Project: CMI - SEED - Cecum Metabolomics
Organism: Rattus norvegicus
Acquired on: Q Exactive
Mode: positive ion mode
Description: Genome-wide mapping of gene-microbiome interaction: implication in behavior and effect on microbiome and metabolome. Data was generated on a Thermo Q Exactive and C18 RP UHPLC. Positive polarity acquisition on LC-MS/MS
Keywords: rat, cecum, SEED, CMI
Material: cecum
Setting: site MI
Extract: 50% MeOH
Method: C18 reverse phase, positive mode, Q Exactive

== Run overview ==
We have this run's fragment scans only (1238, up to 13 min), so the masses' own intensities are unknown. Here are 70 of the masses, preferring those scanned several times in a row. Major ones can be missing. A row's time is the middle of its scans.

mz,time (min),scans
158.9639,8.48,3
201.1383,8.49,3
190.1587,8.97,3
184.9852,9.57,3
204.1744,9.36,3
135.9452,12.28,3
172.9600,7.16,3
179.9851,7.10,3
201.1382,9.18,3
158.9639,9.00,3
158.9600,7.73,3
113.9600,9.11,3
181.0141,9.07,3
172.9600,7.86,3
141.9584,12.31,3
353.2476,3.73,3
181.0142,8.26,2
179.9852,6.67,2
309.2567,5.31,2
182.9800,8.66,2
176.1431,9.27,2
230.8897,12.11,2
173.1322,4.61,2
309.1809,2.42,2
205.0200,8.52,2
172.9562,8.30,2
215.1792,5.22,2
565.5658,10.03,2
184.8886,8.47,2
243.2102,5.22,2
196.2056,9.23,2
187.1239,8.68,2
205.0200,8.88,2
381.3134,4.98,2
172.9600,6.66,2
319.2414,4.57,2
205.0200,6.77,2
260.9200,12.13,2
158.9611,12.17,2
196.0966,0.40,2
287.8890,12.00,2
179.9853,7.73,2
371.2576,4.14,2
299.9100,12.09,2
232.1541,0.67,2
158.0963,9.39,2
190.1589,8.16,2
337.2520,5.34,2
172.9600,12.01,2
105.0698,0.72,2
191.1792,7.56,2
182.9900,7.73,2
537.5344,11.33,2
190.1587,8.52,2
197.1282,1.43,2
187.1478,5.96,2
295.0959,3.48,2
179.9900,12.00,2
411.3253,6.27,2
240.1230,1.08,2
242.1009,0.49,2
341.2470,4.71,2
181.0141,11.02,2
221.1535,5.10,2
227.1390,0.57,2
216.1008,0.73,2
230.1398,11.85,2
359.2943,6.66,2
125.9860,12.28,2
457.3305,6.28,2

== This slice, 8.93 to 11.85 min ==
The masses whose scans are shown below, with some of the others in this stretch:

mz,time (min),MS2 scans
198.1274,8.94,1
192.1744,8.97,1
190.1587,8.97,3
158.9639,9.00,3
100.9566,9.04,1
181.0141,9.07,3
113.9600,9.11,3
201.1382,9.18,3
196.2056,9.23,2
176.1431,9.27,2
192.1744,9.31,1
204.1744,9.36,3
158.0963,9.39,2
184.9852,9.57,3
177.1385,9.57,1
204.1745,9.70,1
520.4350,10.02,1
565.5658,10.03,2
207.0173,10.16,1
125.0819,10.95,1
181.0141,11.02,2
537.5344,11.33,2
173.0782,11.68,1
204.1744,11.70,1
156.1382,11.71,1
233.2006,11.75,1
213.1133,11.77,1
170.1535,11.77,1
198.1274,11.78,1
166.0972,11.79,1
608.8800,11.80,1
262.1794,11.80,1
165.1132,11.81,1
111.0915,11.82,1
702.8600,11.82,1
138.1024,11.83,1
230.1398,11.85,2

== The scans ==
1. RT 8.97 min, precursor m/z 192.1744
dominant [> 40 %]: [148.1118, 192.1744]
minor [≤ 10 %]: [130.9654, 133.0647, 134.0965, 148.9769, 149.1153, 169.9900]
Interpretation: Ion formula C13H22N+; adduct and structure open. (p = 1.00).
Peak formulas, by exact mass: 134.0965: C9H12N+ | 148.1118: C10H14N+ | 192.1744: C13H22N+ precursor

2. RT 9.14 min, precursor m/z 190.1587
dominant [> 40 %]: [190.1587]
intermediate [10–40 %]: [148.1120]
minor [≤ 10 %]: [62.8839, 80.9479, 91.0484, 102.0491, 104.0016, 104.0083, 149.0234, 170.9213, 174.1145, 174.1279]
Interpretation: Ion formula C13H20N+; adduct and structure open. (p = 1.00).
Possible structures for C13H19N [M+H]+ (probability): 3,3-dimethyl-6-propan-2-yl-1,2-dihydroindole, CC(C)c1ccc2c(c1)NCC2(C)C: 0.04 | 2-methyl-8-propan-2-yl-1,2,3,4-tetrahydroquinoline, CC1CCc2cccc(C(C)C)c2N1: 0.04 | 3,3-dimethyl-7-propan-2-yl-1,2-dihydroindole, CC(C)c1cccc2c1NCC2(C)C: 0.04 | something else: 0.88
Peak formulas, by exact mass: 148.1120: C10H14N+ | 174.1279: C12H16N+ | 190.1587: C13H20N+ precursor

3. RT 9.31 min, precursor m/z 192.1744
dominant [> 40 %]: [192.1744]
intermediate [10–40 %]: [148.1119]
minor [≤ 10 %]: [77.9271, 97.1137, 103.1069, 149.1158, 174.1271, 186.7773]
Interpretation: Ion formula C13H22N+; adduct and structure open. (p = 1.00).
Peak formulas, by exact mass: 148.1119: C10H14N+ | 192.1744: C13H22N+ precursor

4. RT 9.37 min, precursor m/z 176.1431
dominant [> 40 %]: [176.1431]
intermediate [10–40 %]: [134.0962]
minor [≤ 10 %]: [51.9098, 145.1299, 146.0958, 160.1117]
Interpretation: Ion formula C12H18N+; adduct and structure open. (p = 0.99).
Peak formulas, by exact mass: 134.0962: C9H12N+ | 146.0958: C10H12N+ | 160.1117: C11H14N+ | 176.1431: C12H18N+ precursor

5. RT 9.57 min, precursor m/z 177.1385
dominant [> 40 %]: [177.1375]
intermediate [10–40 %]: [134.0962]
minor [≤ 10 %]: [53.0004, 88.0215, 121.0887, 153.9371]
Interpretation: Ion C11H17N2+, likely [M+H]+ of C11H16N2; structure open. (p = 0.90).
Peak formulas, by exact mass: 134.0962: C9H12N+ | 177.1375: C11H17N2+ precursor

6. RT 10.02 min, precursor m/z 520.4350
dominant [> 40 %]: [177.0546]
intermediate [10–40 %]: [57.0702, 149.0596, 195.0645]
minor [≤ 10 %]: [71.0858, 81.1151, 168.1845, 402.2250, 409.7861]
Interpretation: Ion C32H58NO4+, likely [M+NH4]+ of C32H54O4; structure open. (p = 0.97).
Peak formulas, by exact mass: 57.0702: C4H9+ | 71.0858: C5H11+ | 149.0596: C9H9O2+ | 177.0546: C10H9O3+ | 195.0645: C10H11O4+

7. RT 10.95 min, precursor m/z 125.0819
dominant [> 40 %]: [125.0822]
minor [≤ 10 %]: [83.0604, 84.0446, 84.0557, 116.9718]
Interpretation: Ion formula C5H9N4+; adduct and structure open. (p = 1.00).
Peak formulas, by exact mass: 83.0604: C4H7N2+ | 84.0557: C3H6N3+ | 125.0822: C5H9N4+ precursor

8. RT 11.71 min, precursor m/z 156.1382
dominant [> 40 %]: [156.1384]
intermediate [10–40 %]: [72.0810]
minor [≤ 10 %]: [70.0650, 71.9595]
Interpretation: Ion C9H18NO+, likely [M+H]+ of C9H17NO; structure open. (p = 0.91).
Possible structures for C9H17NO [M+H]+ (probability): 2-(1-pyrrolidinyl)-3-pentanone, CCC(=O)C(C)N1CCCC1: 0.11 | N-(2-methylprop-2-enyl)pentanamide, C=C(C)CNC(=O)CCCC: 0.03 | something else: 0.86
Peak formulas, by exact mass: 70.0650: C4H8N+ | 72.0810: C4H10N+ | 156.1384: C9H18NO+ precursor

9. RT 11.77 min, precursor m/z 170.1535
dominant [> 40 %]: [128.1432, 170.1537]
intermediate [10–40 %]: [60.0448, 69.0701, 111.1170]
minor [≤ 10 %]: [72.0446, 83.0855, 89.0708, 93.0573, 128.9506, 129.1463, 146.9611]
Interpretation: Ion formula C10H20NO+; adduct and structure open. (p = 1.00).
Peak formulas, by exact mass: 60.0448: C2H6NO+ | 69.0701: C5H9+ | 72.0446: C3H6NO+ | 83.0855: C6H11+ | 111.1170: C8H15+ | 128.1432: C8H18N+ | 170.1537: C10H20NO+ precursor

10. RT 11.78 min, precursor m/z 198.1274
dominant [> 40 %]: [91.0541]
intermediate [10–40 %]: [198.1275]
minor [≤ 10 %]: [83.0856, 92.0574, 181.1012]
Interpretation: Ion formula C14H16N+; adduct and structure open. (p = 1.00).
Peak formulas, by exact mass: 83.0856: C6H11+ | 91.0541: C7H7+ | 181.1012: C14H13+ | 198.1275: C14H16N+ precursor

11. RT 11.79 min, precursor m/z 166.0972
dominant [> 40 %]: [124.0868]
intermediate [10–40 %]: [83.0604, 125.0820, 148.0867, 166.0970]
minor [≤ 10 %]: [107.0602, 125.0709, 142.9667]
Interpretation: Ion C8H12N3O+, likely [M+H]+ of C8H11N3O; structure open. (p = 0.88).
Possible structures for C8H11N3O [M+H]+ (probability): N-(2,5-dimethylpyrimidin-4-yl)acetamide, CC(=O)Nc1nc(C)ncc1C (in silico): 0.09 | CC(=O)Nc1cnc(C)nc1C (in silico): 0.04 | CC(=O)Nc1nc(C)cnc1C (in silico): 0.04 | something else: 0.83
Peak formulas, by exact mass: 83.0604: C4H7N2+ | 107.0602: C6H7N2+ | 124.0868: C6H10N3+ | 125.0709: C6H9N2O+ | 148.0867: C8H10N3+ | 166.0970: C8H12N3O+ precursor

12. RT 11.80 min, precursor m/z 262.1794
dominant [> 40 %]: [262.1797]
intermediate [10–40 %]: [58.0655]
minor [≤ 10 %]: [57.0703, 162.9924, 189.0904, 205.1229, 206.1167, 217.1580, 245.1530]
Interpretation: Ion formula C16H24NO2+; adduct and structure open. (p = 1.00).
Peak formulas, by exact mass: 57.0703: C4H9+ | 58.0655: C3H8N+ | 189.0904: C12H13O2+ | 205.1229: C13H17O2+ | 206.1167: C12H16NO2+ | 217.1580: C15H21O+ | 245.1530: C16H21O2+ | 262.1797: C16H24NO2+ precursor

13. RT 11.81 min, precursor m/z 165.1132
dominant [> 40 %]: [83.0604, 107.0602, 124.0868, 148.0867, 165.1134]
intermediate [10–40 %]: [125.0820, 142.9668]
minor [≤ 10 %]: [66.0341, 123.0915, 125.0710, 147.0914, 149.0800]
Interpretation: Ion formula C8H13N4+; adduct and structure open. (p = 1.00).
Peak formulas, by exact mass: 66.0341: C4H4N+ | 83.0604: C4H7N2+ | 107.0602: C6H7N2+ | 123.0915: C7H11N2+ | 124.0868: C6H10N3+ | 125.0820: C5H9N4+ | 148.0867: C8H10N3+ | 165.1134: C8H13N4+ precursor

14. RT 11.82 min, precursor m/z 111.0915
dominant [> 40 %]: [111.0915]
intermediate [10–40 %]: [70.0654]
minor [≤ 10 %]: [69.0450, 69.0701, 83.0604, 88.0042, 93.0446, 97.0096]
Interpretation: Ion formula C6H11N2+; adduct and structure open. (p = 1.00).
Peak formulas, by exact mass: 69.0450: C3H5N2+ | 69.0701: C5H9+ | 70.0654: C4H8N+ | 83.0604: C4H7N2+ | 111.0915: C6H11N2+ precursor

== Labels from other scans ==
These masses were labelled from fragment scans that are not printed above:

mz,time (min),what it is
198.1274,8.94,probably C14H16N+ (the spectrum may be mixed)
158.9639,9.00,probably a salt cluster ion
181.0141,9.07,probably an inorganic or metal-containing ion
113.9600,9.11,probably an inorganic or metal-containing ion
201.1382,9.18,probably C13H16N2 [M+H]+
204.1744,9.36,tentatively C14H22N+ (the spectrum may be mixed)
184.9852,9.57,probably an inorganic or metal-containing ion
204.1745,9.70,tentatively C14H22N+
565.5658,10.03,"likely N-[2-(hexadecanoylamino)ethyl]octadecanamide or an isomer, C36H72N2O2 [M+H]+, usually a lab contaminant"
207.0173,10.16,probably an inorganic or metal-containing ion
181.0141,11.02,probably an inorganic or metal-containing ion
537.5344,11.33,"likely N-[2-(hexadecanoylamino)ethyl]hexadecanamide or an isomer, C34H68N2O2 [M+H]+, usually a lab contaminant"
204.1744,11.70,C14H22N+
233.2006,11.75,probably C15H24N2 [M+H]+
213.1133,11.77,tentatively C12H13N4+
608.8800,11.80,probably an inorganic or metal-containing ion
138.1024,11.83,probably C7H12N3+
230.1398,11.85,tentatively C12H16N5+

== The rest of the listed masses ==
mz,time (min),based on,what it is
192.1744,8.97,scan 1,C13H22N+
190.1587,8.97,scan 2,C13H20N+
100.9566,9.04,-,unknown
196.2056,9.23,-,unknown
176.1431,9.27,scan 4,C12H18N+
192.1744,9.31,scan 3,C13H22N+
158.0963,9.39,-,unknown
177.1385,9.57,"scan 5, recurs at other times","probably C11H16N2 [M+H]+ (perhaps background, or a peak's tail)"
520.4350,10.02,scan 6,probably C32H54O4 [M+NH4]+
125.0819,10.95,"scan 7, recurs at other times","C5H9N4+ (perhaps background, or a peak's tail)"
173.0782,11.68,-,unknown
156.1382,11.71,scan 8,probably C9H17NO [M+H]+
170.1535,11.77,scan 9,C10H20NO+
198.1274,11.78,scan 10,C14H16N+
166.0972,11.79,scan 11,probably C8H11N3O [M+H]+
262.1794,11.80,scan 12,C16H24NO2+
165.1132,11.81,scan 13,C8H13N4+
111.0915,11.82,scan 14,C6H11N2+
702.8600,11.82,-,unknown